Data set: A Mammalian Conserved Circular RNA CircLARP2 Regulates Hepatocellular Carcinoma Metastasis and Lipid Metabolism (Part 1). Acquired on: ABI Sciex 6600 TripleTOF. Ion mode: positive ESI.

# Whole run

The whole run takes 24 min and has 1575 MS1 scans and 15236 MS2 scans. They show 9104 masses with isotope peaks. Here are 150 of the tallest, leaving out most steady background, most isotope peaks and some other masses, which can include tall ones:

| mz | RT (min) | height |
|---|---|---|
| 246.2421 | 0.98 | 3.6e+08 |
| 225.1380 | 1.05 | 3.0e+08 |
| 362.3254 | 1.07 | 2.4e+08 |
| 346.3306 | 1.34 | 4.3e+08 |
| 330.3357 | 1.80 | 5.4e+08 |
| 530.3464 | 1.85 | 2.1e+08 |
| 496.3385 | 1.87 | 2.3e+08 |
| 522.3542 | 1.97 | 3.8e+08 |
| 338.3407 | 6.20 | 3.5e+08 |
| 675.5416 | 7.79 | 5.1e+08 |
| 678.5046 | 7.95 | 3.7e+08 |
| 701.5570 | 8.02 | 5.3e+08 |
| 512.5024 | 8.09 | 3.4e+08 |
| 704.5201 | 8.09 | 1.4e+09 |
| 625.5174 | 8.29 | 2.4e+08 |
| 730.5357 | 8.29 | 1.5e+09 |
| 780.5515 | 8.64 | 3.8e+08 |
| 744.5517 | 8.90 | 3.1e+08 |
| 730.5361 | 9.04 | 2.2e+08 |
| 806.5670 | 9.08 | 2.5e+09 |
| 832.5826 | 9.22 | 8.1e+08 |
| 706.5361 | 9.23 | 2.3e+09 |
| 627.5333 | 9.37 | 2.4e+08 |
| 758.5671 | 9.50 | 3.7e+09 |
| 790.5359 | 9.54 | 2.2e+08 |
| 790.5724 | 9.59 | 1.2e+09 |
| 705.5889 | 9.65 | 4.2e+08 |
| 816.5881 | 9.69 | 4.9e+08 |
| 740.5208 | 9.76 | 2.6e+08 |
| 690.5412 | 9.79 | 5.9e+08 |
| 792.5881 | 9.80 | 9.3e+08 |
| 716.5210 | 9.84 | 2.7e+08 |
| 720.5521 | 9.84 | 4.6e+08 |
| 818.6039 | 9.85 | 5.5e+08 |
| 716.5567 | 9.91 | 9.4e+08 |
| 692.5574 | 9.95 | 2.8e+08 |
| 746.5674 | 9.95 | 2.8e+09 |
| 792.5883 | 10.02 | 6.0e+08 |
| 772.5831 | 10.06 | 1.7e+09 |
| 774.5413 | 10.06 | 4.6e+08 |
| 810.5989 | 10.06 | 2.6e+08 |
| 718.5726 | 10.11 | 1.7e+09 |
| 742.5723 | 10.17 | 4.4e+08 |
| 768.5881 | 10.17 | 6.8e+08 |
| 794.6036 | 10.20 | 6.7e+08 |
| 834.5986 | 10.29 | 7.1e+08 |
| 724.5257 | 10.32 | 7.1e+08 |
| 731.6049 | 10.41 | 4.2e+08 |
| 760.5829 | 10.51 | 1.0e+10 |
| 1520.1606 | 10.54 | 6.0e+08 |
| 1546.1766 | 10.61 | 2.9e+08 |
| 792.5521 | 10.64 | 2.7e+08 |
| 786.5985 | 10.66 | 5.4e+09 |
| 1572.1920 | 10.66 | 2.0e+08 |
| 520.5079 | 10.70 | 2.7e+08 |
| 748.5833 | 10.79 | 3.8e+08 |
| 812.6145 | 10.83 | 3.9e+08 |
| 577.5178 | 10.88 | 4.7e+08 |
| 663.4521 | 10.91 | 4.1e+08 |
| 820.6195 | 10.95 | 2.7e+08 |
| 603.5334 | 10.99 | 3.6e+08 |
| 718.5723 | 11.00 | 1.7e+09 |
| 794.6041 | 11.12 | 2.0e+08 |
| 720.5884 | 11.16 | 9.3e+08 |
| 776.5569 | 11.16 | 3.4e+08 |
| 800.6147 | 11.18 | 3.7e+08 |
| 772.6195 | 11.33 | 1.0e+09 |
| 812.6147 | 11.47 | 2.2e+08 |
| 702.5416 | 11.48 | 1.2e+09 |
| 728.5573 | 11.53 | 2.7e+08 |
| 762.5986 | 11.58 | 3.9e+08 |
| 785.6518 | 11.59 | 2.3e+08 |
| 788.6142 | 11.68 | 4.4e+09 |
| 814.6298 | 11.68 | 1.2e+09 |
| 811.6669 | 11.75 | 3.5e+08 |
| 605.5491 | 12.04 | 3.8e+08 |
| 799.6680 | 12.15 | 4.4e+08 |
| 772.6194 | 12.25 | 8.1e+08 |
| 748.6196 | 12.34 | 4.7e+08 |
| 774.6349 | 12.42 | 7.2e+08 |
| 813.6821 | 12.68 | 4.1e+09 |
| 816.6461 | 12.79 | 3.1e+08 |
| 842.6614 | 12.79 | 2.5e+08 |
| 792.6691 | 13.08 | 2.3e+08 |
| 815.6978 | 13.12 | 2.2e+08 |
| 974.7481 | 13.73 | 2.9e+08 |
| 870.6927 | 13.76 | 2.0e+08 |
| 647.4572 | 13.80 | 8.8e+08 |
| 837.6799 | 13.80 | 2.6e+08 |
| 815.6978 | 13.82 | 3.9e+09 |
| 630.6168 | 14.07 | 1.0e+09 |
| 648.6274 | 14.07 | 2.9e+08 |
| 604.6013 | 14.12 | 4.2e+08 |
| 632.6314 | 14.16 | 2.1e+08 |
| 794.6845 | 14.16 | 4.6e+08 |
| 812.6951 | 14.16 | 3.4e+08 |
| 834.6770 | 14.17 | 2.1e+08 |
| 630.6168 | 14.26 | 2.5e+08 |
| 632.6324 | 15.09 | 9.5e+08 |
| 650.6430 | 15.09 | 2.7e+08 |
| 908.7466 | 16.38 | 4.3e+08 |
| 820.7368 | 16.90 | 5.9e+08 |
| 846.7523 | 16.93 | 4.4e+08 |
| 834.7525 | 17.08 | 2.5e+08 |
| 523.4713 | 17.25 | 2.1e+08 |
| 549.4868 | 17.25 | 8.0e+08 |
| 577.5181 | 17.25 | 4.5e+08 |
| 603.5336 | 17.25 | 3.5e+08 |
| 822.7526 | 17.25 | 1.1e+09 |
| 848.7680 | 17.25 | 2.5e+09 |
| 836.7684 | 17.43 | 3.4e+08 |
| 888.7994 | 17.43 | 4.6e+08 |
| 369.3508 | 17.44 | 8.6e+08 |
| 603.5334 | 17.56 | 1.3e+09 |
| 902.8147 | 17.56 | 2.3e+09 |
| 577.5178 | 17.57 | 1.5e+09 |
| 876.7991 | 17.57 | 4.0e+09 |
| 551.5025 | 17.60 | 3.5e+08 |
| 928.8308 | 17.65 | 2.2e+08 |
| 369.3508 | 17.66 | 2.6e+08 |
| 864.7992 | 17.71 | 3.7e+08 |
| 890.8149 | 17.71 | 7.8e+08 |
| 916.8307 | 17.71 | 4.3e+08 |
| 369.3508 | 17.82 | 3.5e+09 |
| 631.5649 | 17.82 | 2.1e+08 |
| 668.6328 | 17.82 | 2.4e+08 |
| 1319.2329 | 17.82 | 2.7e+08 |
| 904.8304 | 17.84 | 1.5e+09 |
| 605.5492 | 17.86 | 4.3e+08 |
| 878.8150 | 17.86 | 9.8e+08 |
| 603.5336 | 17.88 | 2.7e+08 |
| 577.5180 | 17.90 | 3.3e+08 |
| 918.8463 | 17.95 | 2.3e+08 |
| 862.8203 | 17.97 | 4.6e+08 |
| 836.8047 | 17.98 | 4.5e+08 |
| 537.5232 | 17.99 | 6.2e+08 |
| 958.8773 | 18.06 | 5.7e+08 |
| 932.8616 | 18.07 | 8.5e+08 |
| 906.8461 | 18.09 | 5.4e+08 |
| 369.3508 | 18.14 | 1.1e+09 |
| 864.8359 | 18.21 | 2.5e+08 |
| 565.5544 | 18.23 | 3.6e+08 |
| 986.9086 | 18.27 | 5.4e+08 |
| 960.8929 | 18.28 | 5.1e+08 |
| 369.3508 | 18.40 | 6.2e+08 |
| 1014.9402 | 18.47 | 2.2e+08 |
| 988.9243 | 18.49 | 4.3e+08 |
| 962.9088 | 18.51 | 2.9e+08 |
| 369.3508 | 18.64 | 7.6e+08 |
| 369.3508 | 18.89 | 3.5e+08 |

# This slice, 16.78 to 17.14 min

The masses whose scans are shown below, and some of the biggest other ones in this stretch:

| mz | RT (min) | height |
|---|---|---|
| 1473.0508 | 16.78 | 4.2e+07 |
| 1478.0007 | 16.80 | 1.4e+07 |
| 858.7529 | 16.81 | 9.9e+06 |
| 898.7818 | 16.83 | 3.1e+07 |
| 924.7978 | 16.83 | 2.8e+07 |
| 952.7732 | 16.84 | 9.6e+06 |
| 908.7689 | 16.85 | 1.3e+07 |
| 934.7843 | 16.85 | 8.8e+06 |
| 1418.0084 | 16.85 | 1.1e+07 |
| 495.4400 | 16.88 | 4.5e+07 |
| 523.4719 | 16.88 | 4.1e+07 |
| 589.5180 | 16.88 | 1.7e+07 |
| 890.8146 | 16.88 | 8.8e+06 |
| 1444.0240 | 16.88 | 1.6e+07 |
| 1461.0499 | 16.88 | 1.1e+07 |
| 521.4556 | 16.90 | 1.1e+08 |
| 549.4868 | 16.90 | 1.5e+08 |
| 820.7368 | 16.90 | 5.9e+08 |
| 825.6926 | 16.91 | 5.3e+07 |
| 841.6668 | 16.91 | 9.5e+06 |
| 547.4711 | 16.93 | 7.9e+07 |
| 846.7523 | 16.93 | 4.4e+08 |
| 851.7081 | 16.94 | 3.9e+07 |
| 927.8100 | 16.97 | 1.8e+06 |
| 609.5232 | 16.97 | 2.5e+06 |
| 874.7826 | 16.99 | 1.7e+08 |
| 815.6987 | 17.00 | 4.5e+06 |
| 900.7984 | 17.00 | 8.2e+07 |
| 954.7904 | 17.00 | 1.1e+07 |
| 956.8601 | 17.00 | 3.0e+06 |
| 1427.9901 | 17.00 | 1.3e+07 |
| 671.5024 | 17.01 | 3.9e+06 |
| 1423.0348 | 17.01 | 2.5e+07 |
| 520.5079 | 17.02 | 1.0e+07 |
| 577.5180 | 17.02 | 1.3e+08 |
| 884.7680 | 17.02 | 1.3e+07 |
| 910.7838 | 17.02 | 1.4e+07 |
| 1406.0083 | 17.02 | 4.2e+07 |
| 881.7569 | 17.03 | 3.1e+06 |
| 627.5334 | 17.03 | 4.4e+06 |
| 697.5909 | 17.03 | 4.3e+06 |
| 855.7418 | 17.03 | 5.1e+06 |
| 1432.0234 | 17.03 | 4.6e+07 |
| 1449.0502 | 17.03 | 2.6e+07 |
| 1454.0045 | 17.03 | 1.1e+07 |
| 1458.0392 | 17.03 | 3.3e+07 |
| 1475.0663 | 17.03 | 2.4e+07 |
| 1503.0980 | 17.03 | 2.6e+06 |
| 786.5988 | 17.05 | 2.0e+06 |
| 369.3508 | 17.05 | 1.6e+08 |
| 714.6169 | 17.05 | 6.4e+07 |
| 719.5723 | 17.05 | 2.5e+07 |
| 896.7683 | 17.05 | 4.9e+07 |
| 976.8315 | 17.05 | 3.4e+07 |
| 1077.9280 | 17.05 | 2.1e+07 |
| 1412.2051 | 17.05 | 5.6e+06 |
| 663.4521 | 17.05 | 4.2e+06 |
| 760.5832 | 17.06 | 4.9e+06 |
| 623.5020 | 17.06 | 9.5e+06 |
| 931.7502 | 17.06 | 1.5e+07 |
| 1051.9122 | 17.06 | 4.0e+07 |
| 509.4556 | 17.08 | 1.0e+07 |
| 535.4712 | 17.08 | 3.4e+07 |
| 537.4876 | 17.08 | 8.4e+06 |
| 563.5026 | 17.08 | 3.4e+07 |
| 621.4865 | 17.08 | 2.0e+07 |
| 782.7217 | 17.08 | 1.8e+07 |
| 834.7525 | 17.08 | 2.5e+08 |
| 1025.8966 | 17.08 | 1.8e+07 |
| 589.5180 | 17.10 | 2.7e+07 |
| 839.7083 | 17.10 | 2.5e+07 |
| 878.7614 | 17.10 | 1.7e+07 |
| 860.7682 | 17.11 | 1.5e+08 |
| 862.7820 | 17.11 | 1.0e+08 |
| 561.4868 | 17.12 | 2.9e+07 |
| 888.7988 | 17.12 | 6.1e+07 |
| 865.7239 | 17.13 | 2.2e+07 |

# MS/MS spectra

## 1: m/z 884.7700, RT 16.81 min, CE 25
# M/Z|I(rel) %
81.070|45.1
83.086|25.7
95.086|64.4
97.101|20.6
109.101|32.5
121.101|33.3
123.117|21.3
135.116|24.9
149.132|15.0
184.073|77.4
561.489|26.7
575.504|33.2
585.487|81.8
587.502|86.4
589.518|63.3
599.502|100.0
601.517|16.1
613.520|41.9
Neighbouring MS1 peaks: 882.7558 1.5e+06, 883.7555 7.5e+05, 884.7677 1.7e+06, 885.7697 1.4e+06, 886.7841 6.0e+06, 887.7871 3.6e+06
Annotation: [M+NH4]+ of TG 53:5, C56H98O6 (rule-based lipid annotation).
Peak assignments: 81.070 C6H9+; 83.086 C6H11+; 95.086 C7H11+; 97.101 C7H13+; 109.101 C8H13+; 121.101 C9H13+; 123.117 C9H15+; 135.116 C10H15+; 149.132 C11H17+; 561.489 C36H65O4+; 575.504 C37H67O4+; 585.487 C38H65O4+; 589.518 C38H69O4+; 613.520 C40H69O4+

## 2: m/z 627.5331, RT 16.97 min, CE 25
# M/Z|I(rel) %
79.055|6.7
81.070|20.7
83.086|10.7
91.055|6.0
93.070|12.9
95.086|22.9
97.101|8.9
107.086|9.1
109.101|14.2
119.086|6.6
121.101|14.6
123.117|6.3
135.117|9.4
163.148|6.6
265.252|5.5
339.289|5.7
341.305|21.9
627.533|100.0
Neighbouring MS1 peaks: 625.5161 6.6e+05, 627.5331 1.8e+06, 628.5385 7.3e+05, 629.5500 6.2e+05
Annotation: The ion is C41H71O4+. Estimated probability 0.96. Class: Glycerolipids.
Peak assignments: 79.055 C6H7+; 81.070 C6H9+; 83.086 C6H11+; 91.055 C7H7+; 93.070 C7H9+; 95.086 C7H11+; 97.101 C7H13+; 107.086 C8H11+; 109.101 C8H13+; 119.086 C9H11+; 121.101 C9H13+; 123.117 C9H15+; 135.117 C10H15+; 163.148 C12H19+; 265.252 C18H33O+; 339.289 C21H39O3+; 341.305 C21H41O3+; 627.533 precursor

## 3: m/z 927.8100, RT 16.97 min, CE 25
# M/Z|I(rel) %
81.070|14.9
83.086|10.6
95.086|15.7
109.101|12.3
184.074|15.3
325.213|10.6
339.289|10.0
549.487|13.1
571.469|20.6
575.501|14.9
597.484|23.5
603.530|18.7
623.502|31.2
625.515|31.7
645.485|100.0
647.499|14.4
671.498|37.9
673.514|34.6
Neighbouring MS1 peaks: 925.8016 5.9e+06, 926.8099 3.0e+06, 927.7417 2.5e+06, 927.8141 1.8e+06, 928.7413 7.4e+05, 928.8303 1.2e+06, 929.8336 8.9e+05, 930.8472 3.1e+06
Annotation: Ion formula probably C58H107N2O6+. This ion alone may not settle the call. Estimated probability 0.87. The spectrum may be mixed.
Peak assignments: 81.070 C6H9+; 83.086 C6H11+; 95.086 C7H11+; 109.101 C8H13+; 325.213 C17H29N2O4+; 339.289 C21H39O3+; 549.487 C35H65O4+; 571.469 C32H63N2O6+; 575.501 C32H67N2O6+; 597.484 C34H65N2O6+; 603.530 C34H71N2O6+; 623.502 C36H67N2O6+; 625.515 C36H69N2O6+; 645.485 C38H65N2O6+; 647.499 C38H67N2O6+; 673.514 C40H69N2O6+

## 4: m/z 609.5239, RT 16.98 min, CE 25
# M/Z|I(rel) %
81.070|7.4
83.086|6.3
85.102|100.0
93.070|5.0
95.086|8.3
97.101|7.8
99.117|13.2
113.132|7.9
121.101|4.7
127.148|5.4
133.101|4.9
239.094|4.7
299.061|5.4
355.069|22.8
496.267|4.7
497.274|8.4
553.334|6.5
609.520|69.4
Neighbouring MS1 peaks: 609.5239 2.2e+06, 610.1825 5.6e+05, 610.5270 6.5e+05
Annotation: Fragments with one fitting formula: 113.132 C8H17+, 99.117 C7H15+, 97.101 C7H13+, 95.086 C7H11+, 85.102 C6H13+, 83.086 C6H11+, 81.070 C6H9+.

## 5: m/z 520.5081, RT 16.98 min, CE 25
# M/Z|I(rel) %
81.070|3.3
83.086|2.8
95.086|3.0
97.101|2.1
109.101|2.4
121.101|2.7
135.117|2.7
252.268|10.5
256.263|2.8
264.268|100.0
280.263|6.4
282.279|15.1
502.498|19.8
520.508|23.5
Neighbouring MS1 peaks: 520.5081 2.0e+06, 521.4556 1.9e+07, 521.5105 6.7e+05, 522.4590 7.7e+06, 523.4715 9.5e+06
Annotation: Cer 18:1;O2/16:0, C34H67NO3, [M+H-H2O]+; ceramide by its class-specific fragments.
Peak assignments: 252.268 C17H34N+; 264.268 C18H34N+; 280.263 C18H34NO+; 282.279 C18H36NO+; 502.498 C34H64NO+ (loss of H2O); 520.508 precursor

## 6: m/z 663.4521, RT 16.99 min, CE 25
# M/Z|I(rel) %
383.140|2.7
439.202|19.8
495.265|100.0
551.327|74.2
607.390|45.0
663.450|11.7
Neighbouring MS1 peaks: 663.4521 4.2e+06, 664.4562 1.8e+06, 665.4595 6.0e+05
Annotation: Neutral formula C42H63O4P ([M+H]+); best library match Tris(2,4-di-tert-butylphenyl)phosphate, SMILES CC(C)(C)c1ccc(OP(=O)(Oc2ccc(C(C)(C)C)cc2C(C)(C)C)Oc2ccc(C(C)(C)C)cc2C(C)(C)C)c(C(C)(C)C)c1. Compound class: Organic phosphoric acids and derivatives.
Peak assignments: 439.202 C26H32O4P+; 495.265 C30H40O4P+; 551.327 C34H48O4P+; 663.450 precursor

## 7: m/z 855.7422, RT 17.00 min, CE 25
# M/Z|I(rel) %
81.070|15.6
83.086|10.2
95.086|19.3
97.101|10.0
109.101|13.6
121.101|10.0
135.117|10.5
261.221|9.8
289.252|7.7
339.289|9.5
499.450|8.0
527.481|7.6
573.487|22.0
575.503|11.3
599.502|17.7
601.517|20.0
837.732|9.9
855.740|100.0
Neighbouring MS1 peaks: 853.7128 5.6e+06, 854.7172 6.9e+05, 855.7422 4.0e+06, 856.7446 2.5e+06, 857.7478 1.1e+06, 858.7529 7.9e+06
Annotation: Ion formula probably C55H99O6+.
Peak assignments: 81.070 C6H9+; 83.086 C6H11+; 95.086 C7H11+; 97.101 C7H13+; 109.101 C8H13+; 121.101 C9H13+; 135.117 C10H15+; 261.221 C18H29O+; 289.252 C20H33O+; 339.289 C21H39O3+; 527.481 C36H63O2+; 573.487 C37H65O4+; 575.503 C37H67O4+; 837.732 C55H97O5+ (loss of H2O); 855.740 precursor

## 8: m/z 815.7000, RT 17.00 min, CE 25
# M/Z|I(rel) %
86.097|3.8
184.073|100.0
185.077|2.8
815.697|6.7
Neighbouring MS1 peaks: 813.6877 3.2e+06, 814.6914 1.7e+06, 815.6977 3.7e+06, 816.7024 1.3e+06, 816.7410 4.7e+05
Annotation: Lipid SM 42:1;O2 (C47H95N2O6P, [M+H]+); chains and positions are not fixed. Estimated probability 0.92.
Peak assignments: 184.073 C5H15NO4P+; 815.697 precursor

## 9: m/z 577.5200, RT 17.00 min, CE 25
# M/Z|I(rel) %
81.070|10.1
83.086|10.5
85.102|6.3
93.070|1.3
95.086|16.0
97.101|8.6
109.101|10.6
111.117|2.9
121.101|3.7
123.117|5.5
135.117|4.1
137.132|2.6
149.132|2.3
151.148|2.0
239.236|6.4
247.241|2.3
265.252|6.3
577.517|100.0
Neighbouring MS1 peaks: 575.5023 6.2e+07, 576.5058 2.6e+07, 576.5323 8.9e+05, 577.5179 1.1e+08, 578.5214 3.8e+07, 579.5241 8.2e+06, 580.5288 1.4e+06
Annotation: The ion is C37H69O4+. Estimated probability 1.00. Class: Glycerolipids.
Peak assignments: 81.070 C6H9+; 83.086 C6H11+; 85.102 C6H13+; 93.070 C7H9+; 95.086 C7H11+; 97.101 C7H13+; 109.101 C8H13+; 111.117 C8H15+; 121.101 C9H13+; 123.117 C9H15+; 135.117 C10H15+; 137.132 C10H17+; 149.132 C11H17+; 151.148 C11H19+; 239.236 C16H31O+; 265.252 C18H33O+; 577.517 precursor

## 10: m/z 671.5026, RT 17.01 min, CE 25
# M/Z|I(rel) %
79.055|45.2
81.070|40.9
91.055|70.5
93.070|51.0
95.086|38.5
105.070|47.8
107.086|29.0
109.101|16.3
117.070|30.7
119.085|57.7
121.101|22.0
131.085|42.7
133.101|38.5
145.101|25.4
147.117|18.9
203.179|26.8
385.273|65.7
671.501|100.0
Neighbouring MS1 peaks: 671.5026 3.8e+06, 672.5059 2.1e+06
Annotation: Ion formula probably C45H67O4+. Estimated probability 0.83. Class: Glycerolipids.
Peak assignments: 79.055 C6H7+; 81.070 C6H9+; 91.055 C7H7+; 93.070 C7H9+; 95.086 C7H11+; 105.070 C8H9+; 107.086 C8H11+; 109.101 C8H13+; 117.070 C9H9+; 119.085 C9H11+; 121.101 C9H13+; 131.085 C10H11+; 133.101 C10H13+; 145.101 C11H13+; 147.117 C11H15+; 203.179 C15H23+; 671.501 precursor

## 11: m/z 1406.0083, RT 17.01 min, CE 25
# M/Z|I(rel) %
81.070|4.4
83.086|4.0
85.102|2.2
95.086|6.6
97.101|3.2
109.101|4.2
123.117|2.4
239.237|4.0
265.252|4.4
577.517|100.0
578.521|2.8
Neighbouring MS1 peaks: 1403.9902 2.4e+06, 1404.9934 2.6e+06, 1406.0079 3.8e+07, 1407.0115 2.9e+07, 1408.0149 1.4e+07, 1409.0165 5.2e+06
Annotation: The ion is C77H147O17P2+. Much of the strong signal is not assigned to this ion.

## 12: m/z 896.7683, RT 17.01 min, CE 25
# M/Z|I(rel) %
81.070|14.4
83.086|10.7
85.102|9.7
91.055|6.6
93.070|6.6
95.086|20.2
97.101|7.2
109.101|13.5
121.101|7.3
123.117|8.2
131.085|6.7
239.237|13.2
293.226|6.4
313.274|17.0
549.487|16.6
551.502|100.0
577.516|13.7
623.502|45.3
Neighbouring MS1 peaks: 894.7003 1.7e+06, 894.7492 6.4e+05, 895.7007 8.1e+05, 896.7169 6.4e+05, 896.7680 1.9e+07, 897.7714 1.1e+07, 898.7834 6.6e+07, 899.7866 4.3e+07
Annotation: Likely formula C57H98O6 ([M+NH4]+, ion C57H102NO6+). Estimated probability 0.98. Class: Glycerolipids.
Peak assignments: 81.070 C6H9+; 83.086 C6H11+; 85.102 C6H13+; 91.055 C7H7+; 93.070 C7H9+; 95.086 C7H11+; 97.101 C7H13+; 109.101 C8H13+; 121.101 C9H13+; 123.117 C9H15+; 131.085 C10H11+; 239.237 C16H31O+; 293.226 C22H29+; 313.274 C19H37O3+; 549.487 C35H65O4+; 551.502 C35H67O4+; 623.502 C41H67O4+

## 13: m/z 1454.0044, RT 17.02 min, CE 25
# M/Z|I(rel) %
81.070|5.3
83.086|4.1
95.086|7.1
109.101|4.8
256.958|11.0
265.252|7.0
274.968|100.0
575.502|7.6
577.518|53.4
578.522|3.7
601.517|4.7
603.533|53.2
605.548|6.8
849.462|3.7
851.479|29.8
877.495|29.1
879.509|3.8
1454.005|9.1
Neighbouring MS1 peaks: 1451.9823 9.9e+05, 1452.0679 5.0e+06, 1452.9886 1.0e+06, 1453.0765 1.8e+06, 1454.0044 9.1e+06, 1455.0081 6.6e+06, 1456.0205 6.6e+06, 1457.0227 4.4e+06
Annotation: The ion is C79H148NaO17P2+. This ion alone may not settle the call. Much of the strong signal is not assigned to this ion.

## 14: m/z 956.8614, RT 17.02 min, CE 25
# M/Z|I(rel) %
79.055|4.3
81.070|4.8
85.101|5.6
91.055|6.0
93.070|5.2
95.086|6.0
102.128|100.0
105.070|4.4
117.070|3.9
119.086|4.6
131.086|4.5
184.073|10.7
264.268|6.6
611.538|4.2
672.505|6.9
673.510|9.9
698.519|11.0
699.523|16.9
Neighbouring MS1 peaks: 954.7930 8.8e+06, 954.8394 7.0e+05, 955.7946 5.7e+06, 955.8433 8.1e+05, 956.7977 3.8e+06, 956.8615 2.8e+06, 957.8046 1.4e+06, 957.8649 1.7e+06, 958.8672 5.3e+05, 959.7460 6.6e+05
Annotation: Ion formula probably C61H114NO6+. Estimated probability 0.76. Class: Glycerolipids. The spectrum may be mixed.
Peak assignments: 79.055 C6H7+; 81.070 C6H9+; 85.101 C6H13+; 91.055 C7H7+; 93.070 C7H9+; 95.086 C7H11+; 105.070 C8H9+; 119.086 C9H11+; 131.086 C10H11+; 264.268 C18H34N+

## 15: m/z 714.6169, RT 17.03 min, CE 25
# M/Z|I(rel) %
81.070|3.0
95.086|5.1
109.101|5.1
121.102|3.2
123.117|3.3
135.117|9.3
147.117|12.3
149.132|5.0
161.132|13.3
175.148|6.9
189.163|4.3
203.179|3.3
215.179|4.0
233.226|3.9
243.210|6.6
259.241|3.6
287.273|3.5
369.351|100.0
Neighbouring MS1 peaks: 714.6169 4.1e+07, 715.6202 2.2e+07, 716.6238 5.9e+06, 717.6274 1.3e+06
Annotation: Lipid: CE 22:6 (C49H76O2, [M+NH4]+).
Peak assignments: 95.086 C7H11+; 109.101 C8H13+; 135.117 C10H15+; 147.117 C11H15+; 149.132 C11H17+; 161.132 C12H17+; 175.148 C13H19+; 189.163 C14H21+; 215.179 C16H23+; 243.210 C18H27+; 369.351 C27H45+

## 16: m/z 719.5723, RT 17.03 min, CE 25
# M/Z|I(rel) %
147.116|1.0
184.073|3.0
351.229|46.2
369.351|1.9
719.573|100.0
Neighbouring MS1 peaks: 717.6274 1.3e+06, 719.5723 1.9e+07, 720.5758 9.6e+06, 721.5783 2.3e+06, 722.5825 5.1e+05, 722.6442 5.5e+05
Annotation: Comes out with scan 15, and the two masses fit one molecule, C49H76O2, as [M+NH4]+ there and [M+Na]+ here. Probably CE 22:6, C49H76O2, as [M+Na]+. Estimated probability 0.78.
Peak assignments: 351.229 C22H32NaO2+; 369.351 C27H45+; 719.573 precursor

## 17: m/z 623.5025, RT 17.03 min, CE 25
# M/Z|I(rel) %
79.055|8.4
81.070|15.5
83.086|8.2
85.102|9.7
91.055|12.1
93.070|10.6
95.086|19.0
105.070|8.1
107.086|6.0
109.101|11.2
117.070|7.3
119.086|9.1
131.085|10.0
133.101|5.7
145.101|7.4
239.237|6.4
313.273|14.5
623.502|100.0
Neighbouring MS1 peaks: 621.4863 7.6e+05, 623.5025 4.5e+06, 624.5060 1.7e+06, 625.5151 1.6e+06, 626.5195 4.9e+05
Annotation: The ion is C41H67O4+. Estimated probability 0.98. Class: Glycerolipids.
Peak assignments: 79.055 C6H7+; 81.070 C6H9+; 83.086 C6H11+; 85.102 C6H13+; 91.055 C7H7+; 93.070 C7H9+; 95.086 C7H11+; 105.070 C8H9+; 107.086 C8H11+; 109.101 C8H13+; 117.070 C9H9+; 119.086 C9H11+; 131.085 C10H11+; 133.101 C10H13+; 145.101 C11H13+; 239.237 C16H31O+; 313.273 C19H37O3+; 623.502 precursor

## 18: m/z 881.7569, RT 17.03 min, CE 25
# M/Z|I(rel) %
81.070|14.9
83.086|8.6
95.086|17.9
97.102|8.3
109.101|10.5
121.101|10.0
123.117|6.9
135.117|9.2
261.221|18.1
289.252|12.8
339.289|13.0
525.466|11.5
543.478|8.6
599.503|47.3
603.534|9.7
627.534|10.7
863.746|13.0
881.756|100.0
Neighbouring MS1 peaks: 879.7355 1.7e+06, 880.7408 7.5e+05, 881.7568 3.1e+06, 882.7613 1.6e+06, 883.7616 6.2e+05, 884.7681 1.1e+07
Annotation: Likely formula C57H100O6 ([M+H]+, ion C57H101O6+). Estimated probability 0.92. Class: Glycerolipids.
Peak assignments: 81.070 C6H9+; 83.086 C6H11+; 95.086 C7H11+; 97.102 C7H13+; 109.101 C8H13+; 121.101 C9H13+; 123.117 C9H15+; 135.117 C10H15+; 261.221 C18H29O+; 289.252 C20H33O+; 339.289 C21H39O3+; 525.466 C36H61O2+; 543.478 C36H63O3+; 599.503 C39H67O4+; 603.534 C39H71O4+; 627.534 C41H71O4+; 881.756 precursor

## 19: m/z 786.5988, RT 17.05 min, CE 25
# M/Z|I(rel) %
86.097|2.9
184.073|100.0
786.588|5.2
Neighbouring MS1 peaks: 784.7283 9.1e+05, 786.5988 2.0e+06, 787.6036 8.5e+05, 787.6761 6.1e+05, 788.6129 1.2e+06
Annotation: The ion is C44H85NO8P+. Estimated probability 1.00. Class: Glycerophospholipids.
Peak assignments: 184.073 C5H15NO4P+

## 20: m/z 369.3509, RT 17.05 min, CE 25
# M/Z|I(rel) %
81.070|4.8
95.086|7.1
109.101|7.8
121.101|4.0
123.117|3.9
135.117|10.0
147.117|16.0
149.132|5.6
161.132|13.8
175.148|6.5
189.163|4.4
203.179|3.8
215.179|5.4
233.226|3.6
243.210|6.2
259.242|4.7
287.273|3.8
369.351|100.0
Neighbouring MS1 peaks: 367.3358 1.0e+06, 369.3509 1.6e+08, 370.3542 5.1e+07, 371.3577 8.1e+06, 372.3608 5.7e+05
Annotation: The ion is C27H45+. Estimated probability 1.00. Class: Steroids and steroid derivatives.
Peak assignments: 81.070 C6H9+; 95.086 C7H11+; 109.101 C8H13+; 121.101 C9H13+; 123.117 C9H15+; 135.117 C10H15+; 147.117 C11H15+; 149.132 C11H17+; 161.132 C12H17+; 175.148 C13H19+; 189.163 C14H21+; 203.179 C15H23+; 215.179 C16H23+; 233.226 C17H29+; 243.210 C18H27+; 259.242 C19H31+; 369.351 precursor

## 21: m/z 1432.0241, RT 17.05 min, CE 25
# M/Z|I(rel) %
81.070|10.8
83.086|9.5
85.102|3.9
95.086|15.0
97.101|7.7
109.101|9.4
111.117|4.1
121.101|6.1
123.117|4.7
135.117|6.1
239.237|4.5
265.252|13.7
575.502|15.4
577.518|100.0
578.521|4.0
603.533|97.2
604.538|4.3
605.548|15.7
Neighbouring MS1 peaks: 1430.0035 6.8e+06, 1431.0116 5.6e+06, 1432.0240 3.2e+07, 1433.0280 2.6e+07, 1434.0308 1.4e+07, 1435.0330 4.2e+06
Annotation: Elutes with scan 13, and the two masses fit one molecule, C79H148O17P2, as [M+Na]+ there and [M+H]+ here. That would make the ion C79H149O17P2+.

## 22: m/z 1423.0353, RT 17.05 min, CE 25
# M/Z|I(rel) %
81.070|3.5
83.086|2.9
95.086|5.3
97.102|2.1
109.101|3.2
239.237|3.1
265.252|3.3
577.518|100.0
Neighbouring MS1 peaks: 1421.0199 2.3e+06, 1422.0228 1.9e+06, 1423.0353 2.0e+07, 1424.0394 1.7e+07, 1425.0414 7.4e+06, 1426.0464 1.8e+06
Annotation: Elutes with scan 11, and together they fit one molecule, C77H146O17P2, as [M+H]+ there and [M+NH4]+ here. So this ion is probably C77H150NO17P2+.

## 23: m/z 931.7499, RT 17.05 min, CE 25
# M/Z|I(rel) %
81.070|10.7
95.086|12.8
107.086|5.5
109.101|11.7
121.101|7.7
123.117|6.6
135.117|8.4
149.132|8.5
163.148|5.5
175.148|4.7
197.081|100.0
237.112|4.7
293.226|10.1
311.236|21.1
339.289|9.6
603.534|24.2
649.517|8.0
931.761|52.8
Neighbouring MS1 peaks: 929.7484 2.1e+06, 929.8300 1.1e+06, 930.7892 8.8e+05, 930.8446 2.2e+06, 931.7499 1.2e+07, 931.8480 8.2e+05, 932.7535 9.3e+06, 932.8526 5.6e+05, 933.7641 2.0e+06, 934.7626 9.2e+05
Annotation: Fragments with one fitting formula: 163.148 C12H19+, 149.132 C11H17+, 135.117 C10H15+, 123.117 C9H15+, 121.101 C9H13+, 109.101 C8H13+, 107.086 C8H11+, 95.086 C7H11+, 81.070 C6H9+.

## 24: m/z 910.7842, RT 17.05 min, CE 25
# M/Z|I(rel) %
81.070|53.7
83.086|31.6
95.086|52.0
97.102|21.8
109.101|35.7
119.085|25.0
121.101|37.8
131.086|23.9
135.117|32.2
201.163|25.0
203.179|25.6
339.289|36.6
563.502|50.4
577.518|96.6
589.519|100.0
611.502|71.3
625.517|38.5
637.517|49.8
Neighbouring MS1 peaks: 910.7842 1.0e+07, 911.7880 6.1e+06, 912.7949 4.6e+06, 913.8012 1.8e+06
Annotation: Ion formula probably C58H104NO6+.
Peak assignments: 81.070 C6H9+; 83.086 C6H11+; 95.086 C7H11+; 97.102 C7H13+; 109.101 C8H13+; 119.085 C9H11+; 121.101 C9H13+; 131.086 C10H11+; 135.117 C10H15+; 201.163 C15H21+; 203.179 C15H23+; 339.289 C21H39O3+; 577.518 C37H69O4+; 589.519 C38H69O4+; 611.502 C40H67O4+

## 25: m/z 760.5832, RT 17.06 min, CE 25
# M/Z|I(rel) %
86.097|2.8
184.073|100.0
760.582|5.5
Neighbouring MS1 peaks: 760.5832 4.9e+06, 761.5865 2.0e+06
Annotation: Likely formula C42H82NO8P ([M+H]+, ion C42H83NO8P+). Estimated probability 0.94. Class: Glycerophospholipids.
Peak assignments: 184.073 C5H15NO4P+; 760.582 precursor

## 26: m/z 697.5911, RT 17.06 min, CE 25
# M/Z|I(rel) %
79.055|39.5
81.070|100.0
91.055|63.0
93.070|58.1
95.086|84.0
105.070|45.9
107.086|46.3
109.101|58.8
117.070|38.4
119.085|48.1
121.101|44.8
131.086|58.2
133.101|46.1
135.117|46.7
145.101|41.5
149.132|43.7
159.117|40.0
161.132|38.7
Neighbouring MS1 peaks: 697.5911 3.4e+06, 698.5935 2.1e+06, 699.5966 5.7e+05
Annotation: Candidate ion formulas, none certain: C49H77O2+, score 0.83. Top candidate: [M+H]+ of C49H76O2. If C49H77O2+: peaks explained: 161.132 C12H17+, 159.117 C12H15+, 149.132 C11H17+, 145.101 C11H13+, 135.117 C10H15+, 133.101 C10H13+, 131.086 C10H11+, 121.101 C9H13+, 119.085 C9H11+, 117.070 C9H9+, 109.101 C8H13+, 107.086 C8H11+, 105.070 C8H9+, 95.086 C7H11+, 93.070 C7H9+, 91.055 C7H7+, 81.070 C6H9+, 79.055 C6H7+.

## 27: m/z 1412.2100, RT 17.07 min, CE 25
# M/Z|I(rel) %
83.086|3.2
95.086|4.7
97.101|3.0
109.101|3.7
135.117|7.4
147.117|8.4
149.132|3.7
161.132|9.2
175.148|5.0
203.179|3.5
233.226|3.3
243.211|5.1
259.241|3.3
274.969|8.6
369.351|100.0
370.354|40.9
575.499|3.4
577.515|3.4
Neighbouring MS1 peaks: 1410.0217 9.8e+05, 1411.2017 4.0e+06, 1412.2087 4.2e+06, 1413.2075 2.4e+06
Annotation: Fragments with one fitting formula: 161.132 C12H17+, 147.117 C11H15+, 135.117 C10H15+.

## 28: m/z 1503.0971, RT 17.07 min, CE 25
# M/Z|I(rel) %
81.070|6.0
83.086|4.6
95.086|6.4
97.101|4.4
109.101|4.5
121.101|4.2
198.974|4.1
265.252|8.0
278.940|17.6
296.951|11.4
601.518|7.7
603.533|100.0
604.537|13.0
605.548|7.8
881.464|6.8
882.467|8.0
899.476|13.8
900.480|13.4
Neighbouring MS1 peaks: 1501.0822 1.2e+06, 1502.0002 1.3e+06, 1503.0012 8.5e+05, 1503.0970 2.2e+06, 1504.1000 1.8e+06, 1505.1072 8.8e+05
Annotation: Ion formula probably C83H158NO17P2+. Much of the strong signal is not assigned to this ion.

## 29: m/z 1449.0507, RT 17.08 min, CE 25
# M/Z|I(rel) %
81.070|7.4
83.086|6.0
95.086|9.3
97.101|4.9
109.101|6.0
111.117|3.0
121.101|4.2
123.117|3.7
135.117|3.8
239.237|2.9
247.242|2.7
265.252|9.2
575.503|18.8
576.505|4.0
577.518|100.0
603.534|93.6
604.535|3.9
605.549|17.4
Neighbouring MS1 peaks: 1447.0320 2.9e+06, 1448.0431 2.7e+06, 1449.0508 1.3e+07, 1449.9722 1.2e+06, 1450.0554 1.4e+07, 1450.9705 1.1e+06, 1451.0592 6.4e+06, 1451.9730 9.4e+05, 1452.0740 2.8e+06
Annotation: Elutes with scan 13, and together they fit one molecule, C79H148O17P2, as [M+Na]+ there and [M+NH4]+ here. So this ion is probably C79H152NO17P2+.

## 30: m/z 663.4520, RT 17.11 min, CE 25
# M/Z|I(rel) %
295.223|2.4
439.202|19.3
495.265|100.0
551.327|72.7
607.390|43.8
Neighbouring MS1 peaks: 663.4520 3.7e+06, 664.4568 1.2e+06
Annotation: Neutral formula C42H63O4P ([M+H]+); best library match Tris(2,4-di-tert-butylphenyl)phosphate, SMILES CC(C)(C)c1ccc(OP(=O)(Oc2ccc(C(C)(C)C)cc2C(C)(C)C)Oc2ccc(C(C)(C)C)cc2C(C)(C)C)c(C(C)(C)C)c1. No standard was run, so an isomer is possible. Belongs to Organic phosphoric acids and derivatives.
Peak assignments: 439.202 C26H32O4P+; 495.265 C30H40O4P+; 551.327 C34H48O4P+; 607.390 C38H56O4P+ (loss of C4H8)

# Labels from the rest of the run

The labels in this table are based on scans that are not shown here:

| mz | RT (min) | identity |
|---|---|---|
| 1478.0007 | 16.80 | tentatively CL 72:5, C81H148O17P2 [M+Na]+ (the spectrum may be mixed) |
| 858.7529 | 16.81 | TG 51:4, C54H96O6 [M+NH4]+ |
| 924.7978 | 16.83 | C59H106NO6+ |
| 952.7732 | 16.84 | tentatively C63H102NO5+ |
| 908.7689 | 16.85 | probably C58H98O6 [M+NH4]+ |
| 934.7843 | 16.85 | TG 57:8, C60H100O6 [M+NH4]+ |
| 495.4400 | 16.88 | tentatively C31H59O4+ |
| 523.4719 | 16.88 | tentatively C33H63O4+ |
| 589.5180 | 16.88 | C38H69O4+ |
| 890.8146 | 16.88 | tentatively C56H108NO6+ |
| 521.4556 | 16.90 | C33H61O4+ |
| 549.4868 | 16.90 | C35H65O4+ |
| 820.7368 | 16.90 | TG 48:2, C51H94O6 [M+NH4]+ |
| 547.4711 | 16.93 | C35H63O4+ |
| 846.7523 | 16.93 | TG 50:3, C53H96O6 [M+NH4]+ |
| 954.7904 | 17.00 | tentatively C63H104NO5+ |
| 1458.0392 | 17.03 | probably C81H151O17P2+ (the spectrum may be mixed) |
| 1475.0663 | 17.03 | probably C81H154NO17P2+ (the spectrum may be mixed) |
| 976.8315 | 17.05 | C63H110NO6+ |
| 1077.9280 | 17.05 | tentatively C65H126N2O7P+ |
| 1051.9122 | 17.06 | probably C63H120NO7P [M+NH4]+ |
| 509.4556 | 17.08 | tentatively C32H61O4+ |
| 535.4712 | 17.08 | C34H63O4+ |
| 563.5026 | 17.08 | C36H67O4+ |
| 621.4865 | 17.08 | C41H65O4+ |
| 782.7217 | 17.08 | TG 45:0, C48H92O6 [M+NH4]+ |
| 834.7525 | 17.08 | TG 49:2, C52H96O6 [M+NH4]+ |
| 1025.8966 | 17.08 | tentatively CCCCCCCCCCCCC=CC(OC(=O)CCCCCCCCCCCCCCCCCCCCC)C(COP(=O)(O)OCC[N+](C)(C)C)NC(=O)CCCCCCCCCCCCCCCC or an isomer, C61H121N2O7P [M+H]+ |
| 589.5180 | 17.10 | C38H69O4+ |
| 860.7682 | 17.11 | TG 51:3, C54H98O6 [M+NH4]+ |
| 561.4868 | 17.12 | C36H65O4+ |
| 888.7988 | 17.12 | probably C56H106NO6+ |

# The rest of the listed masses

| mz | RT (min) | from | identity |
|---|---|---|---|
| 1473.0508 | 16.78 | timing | probably [M+NH4]+ of the molecule that gives 1478.0007 (tentatively CL 72:5) |
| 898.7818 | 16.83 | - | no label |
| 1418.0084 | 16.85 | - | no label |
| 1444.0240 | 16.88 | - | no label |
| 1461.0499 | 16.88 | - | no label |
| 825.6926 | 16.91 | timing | probably [M+Na]+ of the molecule that gives 820.7368 (TG 48:2) |
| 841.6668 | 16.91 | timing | probably [M+K]+ of the molecule that gives 820.7368 (TG 48:2) |
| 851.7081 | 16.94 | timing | probably [M+Na]+ of the molecule that gives 846.7523 (TG 50:3) |
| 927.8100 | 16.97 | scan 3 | tentatively C58H107N2O6+ (the spectrum may be mixed) |
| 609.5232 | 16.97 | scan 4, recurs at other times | no label (perhaps background, or a peak's tail) |
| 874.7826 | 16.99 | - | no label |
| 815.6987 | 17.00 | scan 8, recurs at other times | SM 42:1;O2, C47H95N2O6P [M+H]+ (perhaps background, or a peak's tail) |
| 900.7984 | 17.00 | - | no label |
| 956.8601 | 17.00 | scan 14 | tentatively C61H114NO6+ (the spectrum may be mixed) |
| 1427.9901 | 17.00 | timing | probably [M+Na]+ of the molecule that gives 1406.0083 (C77H146O17P2) |
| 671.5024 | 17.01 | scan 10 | tentatively C45H67O4+ |
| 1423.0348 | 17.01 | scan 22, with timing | probably [M+NH4]+ of the molecule that gives 1406.0083 (C77H146O17P2) |
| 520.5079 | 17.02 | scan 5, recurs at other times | Cer 18:1;O2/16:0, C34H67NO3 [M+H-H2O]+ (perhaps background, or a peak's tail) |
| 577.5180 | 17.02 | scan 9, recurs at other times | C37H69O4+ (perhaps background, or a peak's tail) |
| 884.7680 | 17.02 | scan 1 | TG 53:5, C56H98O6 [M+NH4]+ |
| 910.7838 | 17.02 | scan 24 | tentatively C58H104NO6+ |
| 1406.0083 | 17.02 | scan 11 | probably C77H147O17P2+ (the spectrum may be mixed), which with 1427.9901 and 1423.0348 fits [M+H]+ of C77H146O17P2 |
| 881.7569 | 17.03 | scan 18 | probably C57H100O6 [M+H]+ |
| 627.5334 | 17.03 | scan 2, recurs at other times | C41H71O4+ (perhaps background, or a peak's tail) |
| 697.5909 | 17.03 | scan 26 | no label |
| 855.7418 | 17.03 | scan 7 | tentatively C55H99O6+ |
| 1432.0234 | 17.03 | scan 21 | probably C79H149O17P2+ (the spectrum may be mixed), which with 1454.0045 and 1449.0502 fits [M+H]+ of C79H148O17P2 |
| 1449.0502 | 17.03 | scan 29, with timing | probably [M+NH4]+ of the molecule that gives 1432.0234 (C79H148O17P2) |
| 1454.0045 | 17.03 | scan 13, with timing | probably [M+Na]+ of the molecule that gives 1432.0234 (C79H148O17P2) |
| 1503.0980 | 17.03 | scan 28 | tentatively C83H158NO17P2+ (the spectrum may be mixed) |
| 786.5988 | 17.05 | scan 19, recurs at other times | C44H85NO8P+ (perhaps background, or a peak's tail) |
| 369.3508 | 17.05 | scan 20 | C27H45+ |
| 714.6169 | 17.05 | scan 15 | CE 22:6, C49H76O2 [M+NH4]+ |
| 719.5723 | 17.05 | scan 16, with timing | probably [M+Na]+ of the molecule that gives 714.6169 (CE 22:6) |
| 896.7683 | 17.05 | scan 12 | probably C57H98O6 [M+NH4]+ |
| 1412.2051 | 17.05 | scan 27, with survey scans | probably an isotope peak of 1411.2007 |
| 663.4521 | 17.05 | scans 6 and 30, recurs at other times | putatively Tris(2,4-di-tert-butylphenyl)phosphate, C42H63O4P [M+H]+, usually a lab contaminant (perhaps background, or a peak's tail) |
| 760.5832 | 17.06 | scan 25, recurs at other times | probably C42H82NO8P [M+H]+ (perhaps background, or a peak's tail) |
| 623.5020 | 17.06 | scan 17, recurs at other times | C41H67O4+ (perhaps background, or a peak's tail) |
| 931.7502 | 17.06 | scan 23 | no label |
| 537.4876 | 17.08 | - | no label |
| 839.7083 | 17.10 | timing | probably [M+Na]+ of the molecule that gives 834.7525 (TG 49:2) |
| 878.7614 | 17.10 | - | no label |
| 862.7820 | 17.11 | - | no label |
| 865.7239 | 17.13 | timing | probably [M+Na]+ of the molecule that gives 860.7682 (TG 51:3) |

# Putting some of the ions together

- At 16.80 min, 2 masses probably come from one molecule, tentatively CL 72:5 (C81H148O17P2): 1478.0007 [M+Na]+ and 1473.0508 [M+NH4]+.
- At 16.90 min, 3 masses probably come from one molecule, TG 48:2 (C51H94O6): 820.7368 [M+NH4]+, 825.6926 [M+Na]+ and 841.6668 [M+K]+.
- At 16.93 min, 2 masses probably come from one molecule, TG 50:3 (C53H96O6): 846.7523 [M+NH4]+ and 851.7081 [M+Na]+.
- At 17.02 min, 3 masses probably come from one molecule, C77H146O17P2: 1406.0083 [M+H]+, 1427.9901 [M+Na]+ and 1423.0348 [M+NH4]+.
- At 17.03 min, 3 masses probably come from one molecule, C79H148O17P2: 1432.0234 [M+H]+, 1454.0045 [M+Na]+ and 1449.0502 [M+NH4]+.
- At 17.05 min, 2 masses probably come from one molecule, CE 22:6 (C49H76O2): 714.6169 [M+NH4]+ and 719.5723 [M+Na]+.
- At 17.08 min, 2 masses probably come from one molecule, TG 49:2 (C52H96O6): 834.7525 [M+NH4]+ and 839.7083 [M+Na]+.
- At 17.11 min, 2 masses probably come from one molecule, TG 51:3 (C54H98O6): 860.7682 [M+NH4]+ and 865.7239 [M+Na]+.